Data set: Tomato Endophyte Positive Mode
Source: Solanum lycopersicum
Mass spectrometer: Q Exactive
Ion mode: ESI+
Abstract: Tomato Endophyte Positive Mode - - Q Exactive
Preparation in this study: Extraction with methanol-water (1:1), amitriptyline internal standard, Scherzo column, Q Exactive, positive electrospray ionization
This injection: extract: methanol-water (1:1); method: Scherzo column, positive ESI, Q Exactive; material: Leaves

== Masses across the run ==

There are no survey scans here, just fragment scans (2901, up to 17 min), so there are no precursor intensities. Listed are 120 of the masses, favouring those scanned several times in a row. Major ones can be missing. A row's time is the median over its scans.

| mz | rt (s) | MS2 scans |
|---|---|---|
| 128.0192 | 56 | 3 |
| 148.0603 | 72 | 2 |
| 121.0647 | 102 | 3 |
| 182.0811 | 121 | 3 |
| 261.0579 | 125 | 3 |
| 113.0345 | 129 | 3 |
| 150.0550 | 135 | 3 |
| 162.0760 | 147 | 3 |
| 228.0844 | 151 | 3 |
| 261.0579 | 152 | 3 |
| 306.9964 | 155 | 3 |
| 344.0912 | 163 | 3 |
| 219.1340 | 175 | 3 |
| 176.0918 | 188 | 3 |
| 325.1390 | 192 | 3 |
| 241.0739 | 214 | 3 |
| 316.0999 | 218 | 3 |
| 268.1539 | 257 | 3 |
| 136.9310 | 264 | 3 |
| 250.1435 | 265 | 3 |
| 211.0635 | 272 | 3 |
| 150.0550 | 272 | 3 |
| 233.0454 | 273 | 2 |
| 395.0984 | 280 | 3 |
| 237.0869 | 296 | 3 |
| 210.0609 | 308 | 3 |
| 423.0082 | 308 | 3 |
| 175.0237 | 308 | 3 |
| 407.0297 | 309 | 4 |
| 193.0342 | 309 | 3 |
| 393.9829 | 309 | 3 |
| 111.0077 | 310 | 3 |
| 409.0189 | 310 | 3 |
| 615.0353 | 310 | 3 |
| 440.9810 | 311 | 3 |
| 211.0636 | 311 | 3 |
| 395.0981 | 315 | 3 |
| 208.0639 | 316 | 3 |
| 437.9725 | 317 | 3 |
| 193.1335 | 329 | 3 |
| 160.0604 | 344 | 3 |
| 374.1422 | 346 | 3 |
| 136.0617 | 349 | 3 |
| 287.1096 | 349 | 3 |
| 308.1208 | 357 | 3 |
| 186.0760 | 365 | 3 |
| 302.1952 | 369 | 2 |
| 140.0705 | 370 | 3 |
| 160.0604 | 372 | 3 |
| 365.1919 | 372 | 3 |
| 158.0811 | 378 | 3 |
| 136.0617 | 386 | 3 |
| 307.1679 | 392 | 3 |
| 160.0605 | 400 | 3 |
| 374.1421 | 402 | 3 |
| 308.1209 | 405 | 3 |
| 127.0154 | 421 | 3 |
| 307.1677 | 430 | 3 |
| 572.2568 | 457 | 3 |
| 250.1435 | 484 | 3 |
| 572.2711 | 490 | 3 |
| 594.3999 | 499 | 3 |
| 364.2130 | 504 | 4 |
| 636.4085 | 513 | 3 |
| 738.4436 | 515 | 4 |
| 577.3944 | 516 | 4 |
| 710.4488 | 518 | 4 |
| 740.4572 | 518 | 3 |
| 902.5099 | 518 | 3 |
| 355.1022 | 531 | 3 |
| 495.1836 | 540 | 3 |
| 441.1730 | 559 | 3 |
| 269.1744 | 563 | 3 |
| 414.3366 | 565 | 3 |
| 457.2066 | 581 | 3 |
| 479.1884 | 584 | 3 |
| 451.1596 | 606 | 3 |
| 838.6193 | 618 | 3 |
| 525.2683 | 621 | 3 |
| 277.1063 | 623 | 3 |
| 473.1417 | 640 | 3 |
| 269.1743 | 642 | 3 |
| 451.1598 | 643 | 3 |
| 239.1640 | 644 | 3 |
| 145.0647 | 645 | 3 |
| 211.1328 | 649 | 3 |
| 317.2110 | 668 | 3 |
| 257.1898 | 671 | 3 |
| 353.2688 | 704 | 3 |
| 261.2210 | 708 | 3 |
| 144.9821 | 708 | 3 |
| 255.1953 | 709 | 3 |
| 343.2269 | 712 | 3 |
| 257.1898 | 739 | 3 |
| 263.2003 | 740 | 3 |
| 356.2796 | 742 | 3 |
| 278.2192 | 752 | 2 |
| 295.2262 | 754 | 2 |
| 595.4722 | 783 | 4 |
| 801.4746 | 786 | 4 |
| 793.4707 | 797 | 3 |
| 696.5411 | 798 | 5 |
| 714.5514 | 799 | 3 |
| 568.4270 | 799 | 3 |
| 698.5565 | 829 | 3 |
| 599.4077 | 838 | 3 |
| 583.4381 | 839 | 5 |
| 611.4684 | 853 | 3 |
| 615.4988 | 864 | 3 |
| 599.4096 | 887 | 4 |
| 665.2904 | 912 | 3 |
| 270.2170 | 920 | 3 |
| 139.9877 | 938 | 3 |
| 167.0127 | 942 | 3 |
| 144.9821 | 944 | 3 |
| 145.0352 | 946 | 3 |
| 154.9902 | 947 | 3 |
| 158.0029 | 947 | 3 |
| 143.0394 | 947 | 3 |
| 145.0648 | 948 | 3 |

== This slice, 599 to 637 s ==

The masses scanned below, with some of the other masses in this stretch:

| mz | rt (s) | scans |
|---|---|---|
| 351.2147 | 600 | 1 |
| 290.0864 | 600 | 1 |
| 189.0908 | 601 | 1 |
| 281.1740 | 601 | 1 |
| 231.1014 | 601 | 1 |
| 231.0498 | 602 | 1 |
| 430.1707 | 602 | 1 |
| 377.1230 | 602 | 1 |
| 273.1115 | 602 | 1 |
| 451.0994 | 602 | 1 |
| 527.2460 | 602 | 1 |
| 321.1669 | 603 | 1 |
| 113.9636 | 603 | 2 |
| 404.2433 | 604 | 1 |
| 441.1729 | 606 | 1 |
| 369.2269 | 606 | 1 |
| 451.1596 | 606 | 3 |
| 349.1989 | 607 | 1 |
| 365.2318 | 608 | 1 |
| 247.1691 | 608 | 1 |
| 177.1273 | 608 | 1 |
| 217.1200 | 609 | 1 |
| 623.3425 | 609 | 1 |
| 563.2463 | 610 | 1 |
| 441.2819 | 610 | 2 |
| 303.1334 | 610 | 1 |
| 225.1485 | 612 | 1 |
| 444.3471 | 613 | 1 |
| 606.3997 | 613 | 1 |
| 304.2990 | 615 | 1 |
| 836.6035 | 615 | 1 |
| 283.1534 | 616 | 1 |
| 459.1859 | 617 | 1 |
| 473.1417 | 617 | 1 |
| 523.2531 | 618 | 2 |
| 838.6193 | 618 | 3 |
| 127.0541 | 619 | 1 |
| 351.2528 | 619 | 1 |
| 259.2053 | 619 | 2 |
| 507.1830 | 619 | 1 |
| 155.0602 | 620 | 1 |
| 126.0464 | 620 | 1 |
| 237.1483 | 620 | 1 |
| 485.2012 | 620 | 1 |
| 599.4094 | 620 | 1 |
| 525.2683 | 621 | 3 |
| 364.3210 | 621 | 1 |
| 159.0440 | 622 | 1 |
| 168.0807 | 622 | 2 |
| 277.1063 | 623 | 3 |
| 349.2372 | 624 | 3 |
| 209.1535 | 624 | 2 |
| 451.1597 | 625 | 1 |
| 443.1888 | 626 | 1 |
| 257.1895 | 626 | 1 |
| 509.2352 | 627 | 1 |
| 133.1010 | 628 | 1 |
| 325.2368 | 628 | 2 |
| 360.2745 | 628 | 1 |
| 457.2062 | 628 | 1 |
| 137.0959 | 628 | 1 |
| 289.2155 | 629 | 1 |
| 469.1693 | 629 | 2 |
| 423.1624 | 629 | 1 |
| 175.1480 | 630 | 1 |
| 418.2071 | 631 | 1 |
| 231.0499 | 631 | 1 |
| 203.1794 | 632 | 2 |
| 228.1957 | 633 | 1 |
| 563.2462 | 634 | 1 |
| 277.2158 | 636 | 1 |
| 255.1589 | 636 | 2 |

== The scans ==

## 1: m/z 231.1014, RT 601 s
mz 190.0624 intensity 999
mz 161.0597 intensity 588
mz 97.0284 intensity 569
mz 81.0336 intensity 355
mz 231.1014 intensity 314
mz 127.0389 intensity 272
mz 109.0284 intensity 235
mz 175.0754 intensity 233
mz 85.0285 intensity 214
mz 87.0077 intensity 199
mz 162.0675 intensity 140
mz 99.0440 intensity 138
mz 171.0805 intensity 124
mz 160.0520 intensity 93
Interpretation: Ion formula C14H15O3+; adduct and structure open. (p = 0.99).
Assigned peaks: 81.0336 C5H5O+; 85.0285 C4H5O2+; 87.0077 C3H3O3+; 97.0284 C5H5O2+; 99.0440 C5H7O2+; 109.0284 C6H5O2+; 127.0389 C6H7O3+; 161.0597 C10H9O2+ loss of C4H6O; 162.0675 C10H10O2+•; 171.0805 C12H11O+ loss of C2H4O2; 175.0754 C11H11O2+ loss of C3H4O; 190.0624 C11H10O3+•; 231.1014 C14H15O3+ precursor

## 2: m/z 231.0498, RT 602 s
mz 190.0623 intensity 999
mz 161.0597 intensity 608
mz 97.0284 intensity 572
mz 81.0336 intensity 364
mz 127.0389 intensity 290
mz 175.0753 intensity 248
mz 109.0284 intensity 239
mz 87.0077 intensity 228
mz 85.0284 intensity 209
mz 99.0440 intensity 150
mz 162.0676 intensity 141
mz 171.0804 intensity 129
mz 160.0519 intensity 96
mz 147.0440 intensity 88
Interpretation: Tentative composition C9H11O7+.

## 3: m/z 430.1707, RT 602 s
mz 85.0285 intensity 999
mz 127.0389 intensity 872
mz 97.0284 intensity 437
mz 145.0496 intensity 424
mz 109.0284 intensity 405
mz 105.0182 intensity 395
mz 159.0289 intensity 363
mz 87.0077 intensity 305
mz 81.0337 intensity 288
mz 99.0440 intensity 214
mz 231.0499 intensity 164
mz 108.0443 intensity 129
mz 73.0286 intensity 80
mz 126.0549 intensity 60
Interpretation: [M+NH4]+ of C19H24O10; a weak lead is C=CCc1ccc(OC2OC(COC(=O)CC(=O)O)C(O)C(O)C2O)c(OC)c1 or something close to it. (p = 0.50).
Ranked candidates for C19H24O10 [M+NH4]+: C=CCc1ccc(OC2OC(COC(=O)CC(=O)O)C(O)C(O)C2O)c(OC)c1, p=0.26; other, p=0.74
Assigned peaks: 73.0286 C3H5O2+; 81.0337 C5H5O+; 85.0285 C4H5O2+; 87.0077 C3H3O3+; 97.0284 C5H5O2+; 99.0440 C5H7O2+; 105.0182 C3H5O4+; 109.0284 C6H5O2+; 127.0389 C6H7O3+; 145.0496 C6H9O4+; 159.0289 C6H7O5+; 231.0499 C9H11O7+

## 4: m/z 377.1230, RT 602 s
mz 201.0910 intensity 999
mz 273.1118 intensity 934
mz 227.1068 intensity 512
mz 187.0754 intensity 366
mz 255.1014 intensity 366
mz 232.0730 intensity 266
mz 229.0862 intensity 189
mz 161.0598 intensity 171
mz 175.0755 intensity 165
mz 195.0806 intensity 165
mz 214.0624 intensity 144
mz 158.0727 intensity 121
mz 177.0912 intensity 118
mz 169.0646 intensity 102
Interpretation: Ion C19H21O8+, likely [M+H]+ of C19H20O8; structure open. (p = 0.77).
Assigned peaks: 158.0727 C11H10O+•; 161.0598 C10H9O2+; 169.0646 C12H9O+; 175.0755 C11H11O2+; 177.0912 C11H13O2+; 187.0754 C12H11O2+; 195.0806 C14H11O+; 201.0910 C13H13O2+; 214.0624 C13H10O3+•; 227.1068 C15H15O2+; 229.0862 C14H13O3+; 232.0730 C13H12O4+•; 255.1014 C16H15O3+; 273.1118 C16H17O4+

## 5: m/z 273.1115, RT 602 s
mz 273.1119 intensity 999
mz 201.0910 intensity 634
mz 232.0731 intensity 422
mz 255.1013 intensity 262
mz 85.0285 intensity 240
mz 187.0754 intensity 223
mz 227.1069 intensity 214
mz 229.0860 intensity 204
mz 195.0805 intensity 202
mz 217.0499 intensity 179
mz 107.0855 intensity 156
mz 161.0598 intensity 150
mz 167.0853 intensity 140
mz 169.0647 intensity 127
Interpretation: Ion formula C16H17O4+; adduct and structure open. (p = 0.96).
Assigned peaks: 85.0285 C4H5O2+; 107.0855 C8H11+; 161.0598 C10H9O2+; 167.0853 C13H11+; 169.0647 C12H9O+; 187.0754 C12H11O2+ loss of C4H6O2; 195.0805 C14H11O+ loss of C2H6O3; 201.0910 C13H13O2+ loss of C3H4O2; 217.0499 C12H9O4+ loss of C4H8; 227.1069 C15H15O2+ loss of CH2O2; 229.0860 C14H13O3+ loss of C2H4O; 232.0731 C13H12O4+•; 255.1013 C16H15O3+ loss of H2O; 273.1119 C16H17O4+ precursor

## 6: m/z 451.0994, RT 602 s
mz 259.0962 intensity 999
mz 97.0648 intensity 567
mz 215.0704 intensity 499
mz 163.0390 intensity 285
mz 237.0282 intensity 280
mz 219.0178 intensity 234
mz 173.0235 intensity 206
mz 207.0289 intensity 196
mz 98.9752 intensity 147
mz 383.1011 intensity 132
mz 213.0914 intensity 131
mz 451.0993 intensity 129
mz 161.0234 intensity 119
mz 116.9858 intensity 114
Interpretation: Appears at about the same time as scan 3, and together they fit one molecule, C19H24O10, as [M+NH4]+ there and [M+K]+ here. The ion is then C19H24KO10+.
Assigned peaks: 97.0648 C6H9O+; 161.0234 C9H5O3+; 163.0390 C9H7O3+; 207.0289 C10H7O5+; 213.0914 C14H13O2+; 215.0704 C13H11O3+; 259.0962 C15H15O4+; 451.0993 C19H24KO10+ precursor

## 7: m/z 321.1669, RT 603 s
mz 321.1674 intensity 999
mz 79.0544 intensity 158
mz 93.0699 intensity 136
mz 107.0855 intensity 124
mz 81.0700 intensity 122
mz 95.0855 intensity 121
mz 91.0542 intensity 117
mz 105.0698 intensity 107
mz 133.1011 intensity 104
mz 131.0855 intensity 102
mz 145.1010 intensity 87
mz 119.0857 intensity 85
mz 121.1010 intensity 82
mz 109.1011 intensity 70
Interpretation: Ion C16H26NaO5+, likely [M+Na]+ of C16H26O5; structure open. (p = 0.82).
Assigned peaks: 79.0544 C6H7+; 81.0700 C6H9+; 91.0542 C7H7+; 93.0699 C7H9+; 95.0855 C7H11+; 105.0698 C8H9+; 107.0855 C8H11+; 109.1011 C8H13+; 119.0857 C9H11+; 121.1010 C9H13+; 131.0855 C10H11+; 133.1011 C10H13+; 145.1010 C11H13+; 321.1674 C16H26NaO5+ precursor

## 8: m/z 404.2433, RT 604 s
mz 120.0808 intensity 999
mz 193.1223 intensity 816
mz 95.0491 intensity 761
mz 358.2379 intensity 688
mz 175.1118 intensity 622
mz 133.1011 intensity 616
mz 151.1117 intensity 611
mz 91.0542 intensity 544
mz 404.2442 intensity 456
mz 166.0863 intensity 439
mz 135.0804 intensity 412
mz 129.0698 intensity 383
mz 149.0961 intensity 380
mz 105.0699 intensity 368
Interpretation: Ion C23H34NO5+, likely [M+H]+ of C23H33NO5; structure open. (p = 0.86).
Ranked candidates for C23H33NO5 [M+H]+: CCOC(=O)C(Cc1ccccc1)NC(=O)CC1CCC(=O)C1CCCCCO (in silico), p=0.08; CCOC(=O)CCCCCCC1C(=O)CCC1NC(Cc1ccccc1)C(=O)O (in silico), p=0.05; CCOC(=O)CC1CCC(=O)C1CCCCCOC(=O)C(N)Cc1ccccc1 (in silico), p=0.03; other, p=0.84
Assigned peaks: 91.0542 C7H7+; 95.0491 C6H7O+; 105.0699 C8H9+; 120.0808 C8H10N+; 129.0698 C10H9+; 133.1011 C10H13+; 135.0804 C9H11O+; 149.0961 C10H13O+; 151.1117 C10H15O+; 166.0863 C9H12NO2+; 175.1118 C12H15O+; 193.1223 C12H17O2+; 358.2379 C22H32NO3+ loss of CH2O2; 404.2442 C23H34NO5+ precursor

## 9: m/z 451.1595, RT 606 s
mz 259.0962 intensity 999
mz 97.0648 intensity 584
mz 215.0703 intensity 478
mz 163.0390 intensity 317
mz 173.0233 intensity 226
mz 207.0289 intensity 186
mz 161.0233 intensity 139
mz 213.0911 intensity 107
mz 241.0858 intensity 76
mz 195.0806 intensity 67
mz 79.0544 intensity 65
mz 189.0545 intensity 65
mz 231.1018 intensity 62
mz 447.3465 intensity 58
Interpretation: Ion C22H27O10+, likely [M+H]+ of C22H26O10; structure open. (p = 0.83).
Assigned peaks: 79.0544 C6H7+; 97.0648 C6H9O+; 161.0233 C9H5O3+; 163.0390 C9H7O3+; 189.0545 C11H9O3+; 195.0806 C14H11O+; 207.0289 C10H7O5+; 213.0911 C14H13O2+; 215.0703 C13H11O3+; 231.1018 C14H15O3+; 241.0858 C15H13O3+; 259.0962 C15H15O4+

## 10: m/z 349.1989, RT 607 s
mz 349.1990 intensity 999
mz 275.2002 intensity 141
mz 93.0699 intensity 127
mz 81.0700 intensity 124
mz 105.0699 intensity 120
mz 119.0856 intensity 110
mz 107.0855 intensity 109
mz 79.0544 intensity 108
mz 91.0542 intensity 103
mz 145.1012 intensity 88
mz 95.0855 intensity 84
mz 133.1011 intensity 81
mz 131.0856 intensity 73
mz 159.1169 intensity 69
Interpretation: Tentative composition C18H30NaO5+. This scan alone may not settle the call. (p = 0.72).
Assigned peaks: 79.0544 C6H7+; 81.0700 C6H9+; 91.0542 C7H7+; 93.0699 C7H9+; 95.0855 C7H11+; 105.0699 C8H9+; 107.0855 C8H11+; 119.0856 C9H11+; 131.0856 C10H11+; 133.1011 C10H13+; 145.1012 C11H13+; 159.1169 C12H15+; 275.2002 C18H27O2+; 349.1990 C18H30NaO5+ precursor

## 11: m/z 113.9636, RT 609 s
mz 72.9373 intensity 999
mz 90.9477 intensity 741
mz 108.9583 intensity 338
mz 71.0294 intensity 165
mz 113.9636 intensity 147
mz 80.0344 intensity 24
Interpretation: Reads as iron adduct ion (FeC2H4NO+). (p = 0.97)

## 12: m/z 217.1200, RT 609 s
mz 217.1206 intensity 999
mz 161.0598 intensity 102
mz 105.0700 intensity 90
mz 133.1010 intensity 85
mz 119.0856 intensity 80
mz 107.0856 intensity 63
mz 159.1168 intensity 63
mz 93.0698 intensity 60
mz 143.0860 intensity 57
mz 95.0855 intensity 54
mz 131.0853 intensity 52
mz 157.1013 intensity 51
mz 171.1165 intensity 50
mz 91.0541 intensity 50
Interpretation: Tentative composition C12H18NaO2+. This ion alone may not settle the call. (p = 0.86).
Assigned peaks: 91.0541 C7H7+; 93.0698 C7H9+; 95.0855 C7H11+; 105.0700 C8H9+; 107.0856 C8H11+; 119.0856 C9H11+ loss of C3H7NaO2; 131.0853 C10H11+; 133.1010 C10H13+ loss of C2H5NaO2; 143.0860 C11H11+; 157.1013 C12H13+; 159.1168 C12H15+; 217.1206 C12H18NaO2+ precursor

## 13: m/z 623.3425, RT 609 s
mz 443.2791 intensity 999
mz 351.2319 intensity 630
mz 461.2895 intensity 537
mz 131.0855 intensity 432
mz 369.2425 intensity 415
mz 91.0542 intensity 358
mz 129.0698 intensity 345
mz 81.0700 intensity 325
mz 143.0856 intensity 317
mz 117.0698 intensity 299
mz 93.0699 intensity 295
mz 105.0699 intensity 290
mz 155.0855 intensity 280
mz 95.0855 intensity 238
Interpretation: Ion formula C33H51O11+; adduct and structure open. (p = 0.97).
Assigned peaks: 81.0700 C6H9+; 91.0542 C7H7+; 93.0699 C7H9+; 95.0855 C7H11+; 105.0699 C8H9+; 117.0698 C9H9+; 129.0698 C10H9+; 131.0855 C10H11+; 143.0856 C11H11+; 155.0855 C12H11+; 351.2319 C24H31O2+; 369.2425 C24H33O3+; 443.2791 C27H39O5+; 461.2895 C27H41O6+

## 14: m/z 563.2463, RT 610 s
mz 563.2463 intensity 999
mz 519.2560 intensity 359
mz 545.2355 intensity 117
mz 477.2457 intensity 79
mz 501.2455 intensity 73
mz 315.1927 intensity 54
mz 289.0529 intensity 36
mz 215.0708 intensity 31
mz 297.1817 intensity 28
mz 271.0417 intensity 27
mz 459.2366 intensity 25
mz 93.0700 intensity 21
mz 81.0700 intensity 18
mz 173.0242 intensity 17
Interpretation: Ion C27H40NaO11+, likely [M+Na]+ of C27H40O11; structure open. (p = 0.98).
Assigned peaks: 81.0700 C6H9+; 93.0700 C7H9+; 215.0708 C13H11O3+; 271.0417 C9H12NaO8+; 289.0529 C9H14NaO9+; 297.1817 C18H26NaO2+; 315.1927 C18H28NaO3+; 477.2457 C24H38NaO8+ loss of C3H2O3; 501.2455 C26H38NaO8+ loss of CH2O3; 519.2560 C26H40NaO9+ loss of CO2; 545.2355 C27H38NaO10+ loss of H2O; 563.2463 C27H40NaO11+ precursor

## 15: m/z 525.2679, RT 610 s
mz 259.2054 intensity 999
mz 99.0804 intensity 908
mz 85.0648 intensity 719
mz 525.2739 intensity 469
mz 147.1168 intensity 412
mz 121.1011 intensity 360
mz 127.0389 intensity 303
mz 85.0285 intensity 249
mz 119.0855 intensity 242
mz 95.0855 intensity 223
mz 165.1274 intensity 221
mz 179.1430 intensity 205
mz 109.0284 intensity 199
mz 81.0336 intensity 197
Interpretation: Ion formula C27H41O10+; adduct and structure open. (p = 0.96).
Assigned peaks: 81.0336 C5H5O+; 85.0285 C4H5O2+; 85.0648 C5H9O+; 95.0855 C7H11+; 99.0804 C6H11O+; 109.0284 C6H5O2+; 119.0855 C9H11+; 121.1011 C9H13+; 127.0389 C6H7O3+; 147.1168 C11H15+; 165.1274 C11H17O+; 179.1430 C12H19O+; 259.2054 C18H27O+; 525.2739 C27H41O10+ precursor

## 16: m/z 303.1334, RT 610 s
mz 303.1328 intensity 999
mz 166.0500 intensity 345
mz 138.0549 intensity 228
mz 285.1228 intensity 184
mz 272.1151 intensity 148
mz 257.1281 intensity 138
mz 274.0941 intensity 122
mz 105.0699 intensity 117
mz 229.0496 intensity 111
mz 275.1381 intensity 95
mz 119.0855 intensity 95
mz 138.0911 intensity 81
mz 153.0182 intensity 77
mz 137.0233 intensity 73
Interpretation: Ion C16H19N2O4+, likely [M+H]+ of C16H18N2O4; structure open. (p = 0.78).
Assigned peaks: 105.0699 C8H9+; 119.0855 C9H11+; 137.0233 C7H5O3+; 138.0549 C7H8NO2+; 138.0911 C8H12NO+; 153.0182 C7H5O4+; 166.0500 C8H8NO3+; 229.0496 C13H9O4+ loss of C3H10N2; 257.1281 C15H17N2O2+ loss of CH2O2; 272.1151 C15H16N2O3+•; 274.0941 C14H14N2O4+•; 275.1381 C15H19N2O3+ loss of CO; 285.1228 C16H17N2O3+ loss of H2O; 303.1328 C16H19N2O4+ precursor

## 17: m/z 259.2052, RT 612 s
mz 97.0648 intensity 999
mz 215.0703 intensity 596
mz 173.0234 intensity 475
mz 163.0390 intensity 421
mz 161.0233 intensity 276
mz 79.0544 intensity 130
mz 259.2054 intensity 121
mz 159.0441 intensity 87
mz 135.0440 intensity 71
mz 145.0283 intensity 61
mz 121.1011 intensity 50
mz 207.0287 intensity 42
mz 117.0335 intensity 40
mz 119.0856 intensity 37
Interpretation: Ion formula C18H27O+; adduct and structure open. This scan alone may not settle the call. Some main peaks are unassigned, so the spectrum may be mixed.

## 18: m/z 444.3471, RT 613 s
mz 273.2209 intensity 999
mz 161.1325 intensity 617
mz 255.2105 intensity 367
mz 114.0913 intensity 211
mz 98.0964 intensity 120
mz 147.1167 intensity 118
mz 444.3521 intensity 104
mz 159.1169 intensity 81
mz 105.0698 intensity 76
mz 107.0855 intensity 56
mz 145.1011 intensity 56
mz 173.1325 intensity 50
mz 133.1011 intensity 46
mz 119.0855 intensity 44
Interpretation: [M+H]+ of C28H45NO3; a weak lead is CC1CCC2(OC3CC4C5CCC6CC(O)CCC6(C)C5CCC4(C)C3C2C)N(C=O)C1 or something close to it. (p = 0.51).
Ranked candidates for C28H45NO3 [M+H]+: CC1CCC2(OC3CC4C5CCC6CC(O)CCC6(C)C5CCC4(C)C3C2C)N(C=O)C1, p=0.30; CC1CCC2(NC1)OC1CC3C4CCC5CC(OC=O)CCC5(C)C4CCC3(C)C1C2C (in silico), p=0.05; other, p=0.65
Assigned peaks: 98.0964 C6H12N+; 105.0698 C8H9+; 107.0855 C8H11+; 114.0913 C6H12NO+; 119.0855 C9H11+; 133.1011 C10H13+; 145.1011 C11H13+; 147.1167 C11H15+; 159.1169 C12H15+; 161.1325 C12H17+; 173.1325 C13H17+; 255.2105 C19H27+; 273.2209 C19H29O+; 444.3521 C28H46NO3+ precursor

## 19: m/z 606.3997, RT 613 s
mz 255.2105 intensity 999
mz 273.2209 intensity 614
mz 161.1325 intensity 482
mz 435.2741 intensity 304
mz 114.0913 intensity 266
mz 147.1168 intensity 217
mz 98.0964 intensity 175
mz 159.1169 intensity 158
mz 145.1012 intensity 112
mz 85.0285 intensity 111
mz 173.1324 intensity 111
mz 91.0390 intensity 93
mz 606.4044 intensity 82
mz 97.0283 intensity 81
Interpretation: Ion C34H56NO8+, likely [M+H]+ of C34H55NO8; structure open. (p = 0.83).
Ranked candidates for C34H55NO8 [M+H]+: CC1CCC2(OC3CC4C5CCC6CC(OC7OC(CO)C(O)C(O)C7O)CCC6(C)C5CCC4(C)C3C2C)N(C=O)C1 (in silico), p=0.12; CC(CCC1(C#N)OC2CC3C4CCC5CC(O)CCC5(C)C4CCC3(C)C2C1C)COC1OC(CO)C(O)C(O)C1O, p=0.09; CC1CCC2(OC3CC4C5CCC6CC(O)CCC6(C)C5CCC4(C)C3C2C)C(=NC2OC(CO)C(O)C(O)C2O)OC1, p=0.04; other, p=0.75
Assigned peaks: 85.0285 C4H5O2+; 91.0390 C3H7O3+; 97.0283 C5H5O2+; 98.0964 C6H12N+; 114.0913 C6H12NO+; 145.1012 C11H13+; 147.1168 C11H15+; 159.1169 C12H15+; 161.1325 C12H17+; 173.1324 C13H17+; 255.2105 C19H27+; 273.2209 C19H29O+; 435.2741 C25H39O6+; 606.4044 C34H56NO8+ precursor

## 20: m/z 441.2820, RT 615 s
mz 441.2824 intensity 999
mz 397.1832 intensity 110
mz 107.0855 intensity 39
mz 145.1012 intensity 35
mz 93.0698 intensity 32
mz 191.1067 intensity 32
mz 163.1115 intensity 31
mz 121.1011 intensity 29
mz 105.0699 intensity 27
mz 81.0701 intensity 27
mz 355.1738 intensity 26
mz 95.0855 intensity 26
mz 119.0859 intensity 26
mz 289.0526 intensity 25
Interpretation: By mass alone: 163.1115 C11H15O+, 145.1012 C11H13+, 121.1011 C9H13+, 119.0859 C9H11+, 107.0855 C8H11+, 105.0699 C8H9+, 95.0855 C7H11+, 93.0698 C7H9+, 81.0701 C6H9+.

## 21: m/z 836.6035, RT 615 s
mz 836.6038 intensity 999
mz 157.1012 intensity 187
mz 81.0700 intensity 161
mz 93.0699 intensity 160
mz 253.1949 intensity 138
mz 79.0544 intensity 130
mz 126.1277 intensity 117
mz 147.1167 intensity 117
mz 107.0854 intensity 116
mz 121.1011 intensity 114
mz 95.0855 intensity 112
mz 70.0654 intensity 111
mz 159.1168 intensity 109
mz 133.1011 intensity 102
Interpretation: By mass alone: 159.1168 C12H15+, 157.1012 C12H13+, 147.1167 C11H15+, 133.1011 C10H13+, 126.1277 C8H16N+, 121.1011 C9H13+, 107.0854 C8H11+, 95.0855 C7H11+, 93.0699 C7H9+, 81.0700 C6H9+, 79.0544 C6H7+, 70.0654 C4H8N+. Possible markers: 70.0654 (proline immonium).

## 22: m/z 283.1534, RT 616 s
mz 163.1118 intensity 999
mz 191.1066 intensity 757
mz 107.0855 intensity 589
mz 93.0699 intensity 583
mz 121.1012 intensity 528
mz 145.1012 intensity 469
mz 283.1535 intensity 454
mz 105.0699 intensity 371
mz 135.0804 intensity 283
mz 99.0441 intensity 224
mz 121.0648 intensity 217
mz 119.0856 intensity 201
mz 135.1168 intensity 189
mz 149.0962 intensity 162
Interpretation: Ion formula C15H23O5+; adduct and structure open. (p = 1.00).
Assigned peaks: 93.0699 C7H9+; 99.0441 C5H7O2+; 105.0699 C8H9+; 107.0855 C8H11+; 119.0856 C9H11+; 121.0648 C8H9O+; 121.1012 C9H13+; 135.0804 C9H11O+; 135.1168 C10H15+; 145.1012 C11H13+; 149.0962 C10H13O+; 163.1118 C11H15O+; 191.1066 C12H15O2+ loss of C3H8O3; 283.1535 C15H23O5+ precursor

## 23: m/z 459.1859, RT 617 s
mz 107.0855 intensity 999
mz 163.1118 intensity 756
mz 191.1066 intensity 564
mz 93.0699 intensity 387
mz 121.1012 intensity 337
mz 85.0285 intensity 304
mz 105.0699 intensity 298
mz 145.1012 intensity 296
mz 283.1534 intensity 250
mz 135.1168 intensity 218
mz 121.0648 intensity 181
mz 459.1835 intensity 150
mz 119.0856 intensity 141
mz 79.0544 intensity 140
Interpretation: Tentative composition C21H31O11+. (p = 0.87).
Assigned peaks: 79.0544 C6H7+; 85.0285 C4H5O2+; 93.0699 C7H9+; 105.0699 C8H9+; 107.0855 C8H11+; 119.0856 C9H11+; 121.0648 C8H9O+; 121.1012 C9H13+; 135.1168 C10H15+; 145.1012 C11H13+; 163.1118 C11H15O+; 191.1066 C12H15O2+; 283.1534 C15H23O5+; 459.1835 C21H31O11+ precursor

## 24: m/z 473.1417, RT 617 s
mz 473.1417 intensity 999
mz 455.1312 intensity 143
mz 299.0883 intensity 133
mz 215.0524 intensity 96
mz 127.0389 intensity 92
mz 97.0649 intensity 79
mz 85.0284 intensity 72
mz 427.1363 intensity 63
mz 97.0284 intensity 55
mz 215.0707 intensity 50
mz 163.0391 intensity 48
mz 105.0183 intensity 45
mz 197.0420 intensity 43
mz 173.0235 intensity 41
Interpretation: Ion C22H26NaO10+, likely [M+Na]+ of C22H26O10; structure open. (p = 0.93).
Assigned peaks: 85.0284 C4H5O2+; 97.0284 C5H5O2+; 97.0649 C6H9O+; 105.0183 C3H5O4+; 127.0389 C6H7O3+; 163.0391 C9H7O3+; 197.0420 C7H10NaO5+; 215.0524 C7H12NaO6+; 215.0707 C13H11O3+; 299.0883 C15H16NaO5+; 427.1363 C21H24NaO8+ loss of CH2O2; 455.1312 C22H24NaO9+ loss of H2O; 473.1417 C22H26NaO10+ precursor

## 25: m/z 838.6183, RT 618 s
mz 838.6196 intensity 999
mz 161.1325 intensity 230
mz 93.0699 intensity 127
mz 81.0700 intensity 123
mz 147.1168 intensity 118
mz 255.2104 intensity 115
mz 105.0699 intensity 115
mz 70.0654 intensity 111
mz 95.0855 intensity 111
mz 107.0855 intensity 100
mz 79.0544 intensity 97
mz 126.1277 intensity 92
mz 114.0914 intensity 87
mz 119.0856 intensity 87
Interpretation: By mass alone: 161.1325 C12H17+, 147.1168 C11H15+, 126.1277 C8H16N+, 119.0856 C9H11+, 114.0914 C6H12NO+, 107.0855 C8H11+, 105.0699 C8H9+, 95.0855 C7H11+, 93.0699 C7H9+, 81.0700 C6H9+, 79.0544 C6H7+, 70.0654 C4H8N+. Possible markers: 70.0654 (proline immonium).

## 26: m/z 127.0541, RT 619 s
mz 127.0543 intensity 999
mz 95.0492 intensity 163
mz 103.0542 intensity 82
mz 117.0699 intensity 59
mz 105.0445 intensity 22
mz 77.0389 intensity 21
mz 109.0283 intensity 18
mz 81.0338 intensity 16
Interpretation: Tentative composition C10H7+.

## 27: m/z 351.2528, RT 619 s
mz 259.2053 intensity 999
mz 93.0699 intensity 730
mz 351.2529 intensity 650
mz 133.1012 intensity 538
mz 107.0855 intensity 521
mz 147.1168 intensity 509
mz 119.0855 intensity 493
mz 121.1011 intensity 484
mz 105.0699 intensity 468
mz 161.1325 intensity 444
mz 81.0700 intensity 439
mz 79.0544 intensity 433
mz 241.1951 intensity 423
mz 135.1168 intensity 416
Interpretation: Probably MG 18:4, C21H34O4, as [M+H]+. (p = 0.74).
Assigned peaks: 79.0544 C6H7+; 81.0700 C6H9+; 93.0699 C7H9+; 105.0699 C8H9+; 107.0855 C8H11+; 119.0855 C9H11+; 121.1011 C9H13+; 133.1012 C10H13+; 135.1168 C10H15+; 147.1168 C11H15+; 161.1325 C12H17+; 241.1951 C18H25+; 259.2053 C18H27O+ loss of C3H8O3; 351.2529 C21H35O4+ precursor

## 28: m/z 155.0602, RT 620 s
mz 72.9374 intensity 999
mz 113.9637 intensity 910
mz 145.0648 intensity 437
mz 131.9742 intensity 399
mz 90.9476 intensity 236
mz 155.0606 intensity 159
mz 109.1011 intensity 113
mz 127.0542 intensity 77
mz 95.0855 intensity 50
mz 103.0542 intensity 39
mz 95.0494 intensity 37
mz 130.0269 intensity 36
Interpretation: By mass alone: 127.0542 C10H7+.

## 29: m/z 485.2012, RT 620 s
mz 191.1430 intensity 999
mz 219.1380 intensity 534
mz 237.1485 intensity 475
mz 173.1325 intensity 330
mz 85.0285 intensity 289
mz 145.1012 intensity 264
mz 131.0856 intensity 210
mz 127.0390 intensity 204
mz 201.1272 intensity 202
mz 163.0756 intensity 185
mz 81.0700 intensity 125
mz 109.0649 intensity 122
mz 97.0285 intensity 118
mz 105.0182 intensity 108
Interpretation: Ion C23H33O11+, likely [M+H]+ of C23H32O11; structure open. (p = 0.97).
Assigned peaks: 81.0700 C6H9+; 85.0285 C4H5O2+; 97.0285 C5H5O2+; 105.0182 C3H5O4+; 109.0649 C7H9O+; 127.0390 C6H7O3+; 131.0856 C10H11+; 145.1012 C11H13+; 163.0756 C10H11O2+; 173.1325 C13H17+; 191.1430 C13H19O+; 201.1272 C14H17O+; 219.1380 C14H19O2+; 237.1485 C14H21O3+

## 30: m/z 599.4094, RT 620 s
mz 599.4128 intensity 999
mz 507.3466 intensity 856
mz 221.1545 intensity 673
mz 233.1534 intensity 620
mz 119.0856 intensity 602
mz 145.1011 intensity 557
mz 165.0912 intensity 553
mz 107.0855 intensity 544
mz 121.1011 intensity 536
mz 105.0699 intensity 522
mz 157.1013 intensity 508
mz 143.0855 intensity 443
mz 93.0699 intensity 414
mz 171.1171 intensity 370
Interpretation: Tentative composition C40H55O4+. (p = 0.79).
Assigned peaks: 93.0699 C7H9+; 105.0699 C8H9+; 107.0855 C8H11+; 119.0856 C9H11+; 121.1011 C9H13+; 143.0855 C11H11+; 145.1011 C11H13+; 157.1013 C12H13+; 165.0912 C10H13O2+; 171.1171 C13H15+; 221.1545 C14H21O2+; 233.1534 C15H21O2+; 507.3466 C33H47O4+ loss of C7H8; 599.4128 C40H55O4+ precursor

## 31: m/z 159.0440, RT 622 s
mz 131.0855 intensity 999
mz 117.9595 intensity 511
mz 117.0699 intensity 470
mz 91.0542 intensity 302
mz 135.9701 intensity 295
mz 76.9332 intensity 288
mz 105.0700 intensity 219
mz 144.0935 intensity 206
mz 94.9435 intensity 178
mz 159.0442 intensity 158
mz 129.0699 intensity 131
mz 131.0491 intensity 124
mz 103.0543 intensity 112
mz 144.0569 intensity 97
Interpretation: Ion formula C10H7O2+; adduct and structure open. This ion alone may not settle the call. Some main peaks are unassigned, so the spectrum may be mixed.

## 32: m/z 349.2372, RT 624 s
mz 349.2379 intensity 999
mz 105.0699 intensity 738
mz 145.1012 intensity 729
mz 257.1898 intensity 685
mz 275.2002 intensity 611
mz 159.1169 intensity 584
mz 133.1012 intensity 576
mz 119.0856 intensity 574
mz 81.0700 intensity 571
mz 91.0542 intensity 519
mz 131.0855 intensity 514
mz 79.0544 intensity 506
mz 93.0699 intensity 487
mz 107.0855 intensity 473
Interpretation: A weak lead: MG 18:4;O, C21H34O5, [M+H-H2O]+. (p = 0.57).
Assigned peaks: 79.0544 C6H7+; 81.0700 C6H9+; 91.0542 C7H7+; 93.0699 C7H9+; 105.0699 C8H9+; 107.0855 C8H11+; 119.0856 C9H11+; 131.0855 C10H11+; 133.1012 C10H13+; 145.1012 C11H13+; 159.1169 C12H15+; 257.1898 C18H25O+ loss of C3H8O3; 275.2002 C18H27O2+ loss of C3H6O2; 349.2379 C21H33O4+ precursor

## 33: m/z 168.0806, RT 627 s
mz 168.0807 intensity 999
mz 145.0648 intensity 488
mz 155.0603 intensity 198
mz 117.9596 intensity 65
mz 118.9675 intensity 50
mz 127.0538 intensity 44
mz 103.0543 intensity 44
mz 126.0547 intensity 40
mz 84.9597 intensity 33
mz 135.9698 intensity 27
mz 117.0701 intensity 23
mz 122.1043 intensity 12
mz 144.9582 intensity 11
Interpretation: Tentative composition C12H10N+. This ion alone may not settle the call.

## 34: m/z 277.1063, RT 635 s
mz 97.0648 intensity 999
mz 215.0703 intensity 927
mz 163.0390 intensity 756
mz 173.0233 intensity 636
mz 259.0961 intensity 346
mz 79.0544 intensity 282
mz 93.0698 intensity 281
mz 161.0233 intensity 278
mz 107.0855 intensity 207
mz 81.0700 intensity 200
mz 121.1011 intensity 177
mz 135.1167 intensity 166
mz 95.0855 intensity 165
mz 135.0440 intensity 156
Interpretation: Ion formula C15H17O5+; adduct and structure open. (p = 0.96).
Assigned peaks: 79.0544 C6H7+; 81.0700 C6H9+; 93.0698 C7H9+; 95.0855 C7H11+; 97.0648 C6H9O+; 107.0855 C8H11+; 121.1011 C9H13+; 135.0440 C8H7O2+; 161.0233 C9H5O3+; 163.0390 C9H7O3+; 215.0703 C13H11O3+ loss of C2H6O2; 259.0961 C15H15O4+ loss of H2O

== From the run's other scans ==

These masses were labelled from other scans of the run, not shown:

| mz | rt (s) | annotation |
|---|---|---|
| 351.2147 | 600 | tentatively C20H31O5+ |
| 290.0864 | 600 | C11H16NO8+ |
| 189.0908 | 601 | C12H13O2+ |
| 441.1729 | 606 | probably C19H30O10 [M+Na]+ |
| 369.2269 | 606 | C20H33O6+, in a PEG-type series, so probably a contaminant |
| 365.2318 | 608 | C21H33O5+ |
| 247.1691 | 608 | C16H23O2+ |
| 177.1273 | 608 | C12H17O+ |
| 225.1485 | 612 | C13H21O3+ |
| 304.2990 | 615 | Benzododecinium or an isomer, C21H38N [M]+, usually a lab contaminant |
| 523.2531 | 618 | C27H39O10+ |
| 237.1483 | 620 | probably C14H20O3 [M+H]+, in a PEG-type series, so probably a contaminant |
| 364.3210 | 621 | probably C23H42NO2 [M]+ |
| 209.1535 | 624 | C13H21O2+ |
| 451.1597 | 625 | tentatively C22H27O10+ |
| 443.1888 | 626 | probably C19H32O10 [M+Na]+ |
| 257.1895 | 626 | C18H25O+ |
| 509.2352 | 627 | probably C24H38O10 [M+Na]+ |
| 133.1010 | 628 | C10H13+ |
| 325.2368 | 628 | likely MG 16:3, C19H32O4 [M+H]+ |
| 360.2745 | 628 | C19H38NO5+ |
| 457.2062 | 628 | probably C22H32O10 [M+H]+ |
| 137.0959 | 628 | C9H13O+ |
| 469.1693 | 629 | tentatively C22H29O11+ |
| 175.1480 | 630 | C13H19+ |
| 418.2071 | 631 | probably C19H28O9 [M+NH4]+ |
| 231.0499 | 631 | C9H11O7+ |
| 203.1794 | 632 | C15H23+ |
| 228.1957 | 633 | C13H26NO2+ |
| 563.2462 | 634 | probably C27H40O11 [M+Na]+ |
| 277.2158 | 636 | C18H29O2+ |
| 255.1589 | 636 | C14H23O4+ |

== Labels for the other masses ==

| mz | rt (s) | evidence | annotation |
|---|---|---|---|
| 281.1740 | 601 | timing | probably [M+H-H2O]+ of the molecule that gives 321.1669 (C16H26O5) |
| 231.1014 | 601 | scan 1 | C14H15O3+ |
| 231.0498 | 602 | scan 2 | tentatively C9H11O7+ |
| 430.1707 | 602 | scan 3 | tentatively C=CCc1ccc(OC2OC(COC(=O)CC(=O)O)C(O)C(O)C2O)c(OC)c1 or an isomer, C19H24O10 [M+NH4]+ |
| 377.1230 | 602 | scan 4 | probably C19H20O8 [M+H]+ |
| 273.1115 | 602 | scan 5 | C16H17O4+ |
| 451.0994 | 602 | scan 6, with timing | probably [M+K]+ of the molecule that gives 430.1707 (C19H24O10) |
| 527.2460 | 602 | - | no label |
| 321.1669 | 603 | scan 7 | probably C16H26O5 [M+Na]+ |
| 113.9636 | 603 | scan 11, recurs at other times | probably an iron adduct ion (perhaps background, or a peak's tail) |
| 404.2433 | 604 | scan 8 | probably C23H33NO5 [M+H]+ |
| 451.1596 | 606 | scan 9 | probably C22H26O10 [M+H]+ |
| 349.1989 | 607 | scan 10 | tentatively C18H30NaO5+ |
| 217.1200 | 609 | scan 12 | tentatively C12H18NaO2+ |
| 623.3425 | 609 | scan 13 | C33H51O11+ |
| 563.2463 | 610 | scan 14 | probably C27H40O11 [M+Na]+ |
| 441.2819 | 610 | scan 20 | no label |
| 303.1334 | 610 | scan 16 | probably C16H18N2O4 [M+H]+ |
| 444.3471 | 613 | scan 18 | tentatively CC1CCC2(OC3CC4C5CCC6CC(O)CCC6(C)C5CCC4(C)C3C2C)N(C=O)C1 or an isomer, C28H45NO3 [M+H]+ |
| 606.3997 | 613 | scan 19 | probably C34H55NO8 [M+H]+ |
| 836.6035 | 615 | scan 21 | no label |
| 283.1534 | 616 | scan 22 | C15H23O5+ |
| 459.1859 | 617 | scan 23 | tentatively C21H31O11+ |
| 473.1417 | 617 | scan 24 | probably C22H26O10 [M+Na]+ |
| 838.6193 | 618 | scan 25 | no label |
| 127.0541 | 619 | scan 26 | tentatively C10H7+ |
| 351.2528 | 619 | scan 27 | likely MG 18:4, C21H34O4 [M+H]+ |
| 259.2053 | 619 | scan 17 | probably C18H27O+ (the spectrum may be mixed) |
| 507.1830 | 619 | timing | probably [M+Na]+ of the molecule that gives 485.2012 (C23H32O11) |
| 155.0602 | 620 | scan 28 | no label |
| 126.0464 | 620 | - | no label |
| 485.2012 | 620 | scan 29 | probably C23H32O11 [M+H]+ |
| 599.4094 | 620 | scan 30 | tentatively C40H55O4+ |
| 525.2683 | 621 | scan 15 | C27H41O10+ |
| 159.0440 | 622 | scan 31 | probably C10H7O2+ (the spectrum may be mixed) |
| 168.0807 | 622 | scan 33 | tentatively C12H10N+ |
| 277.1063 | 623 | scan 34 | C15H17O5+ |
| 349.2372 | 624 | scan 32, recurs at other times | tentatively MG 18:4;O, C21H34O5 [M+H-H2O]+ (perhaps background, or a peak's tail) |
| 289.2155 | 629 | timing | probably [M+H-2H2O]+ of the molecule that gives 325.2368 (likely MG 16:3) |
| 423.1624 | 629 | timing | probably [M+Na]+ of the molecule that gives 418.2071 (C19H28O9) |

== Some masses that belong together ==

- At 602 s, 2 masses probably come from one molecule, tentatively C=CCc1ccc(OC2OC(COC(=O)CC(=O)O)C(O)C(O)C2O)c(OC)c1 or an isomer (C19H24O10): 430.1707 [M+NH4]+ and 451.0994 [M+K]+.
- At 603 s, 2 masses probably come from one molecule, C16H26O5: 321.1669 [M+Na]+ and 281.1740 [M+H-H2O]+.
- At 620 s, 2 masses probably come from one molecule, C23H32O11: 485.2012 [M+H]+ and 507.1830 [M+Na]+.
- At 628 s, 2 masses probably come from one molecule, likely MG 16:3 (C19H32O4): 325.2368 [M+H]+ and 289.2155 [M+H-2H2O]+.
- At 631 s, 2 masses probably come from one molecule, C19H28O9: 418.2071 [M+NH4]+ and 423.1624 [M+Na]+.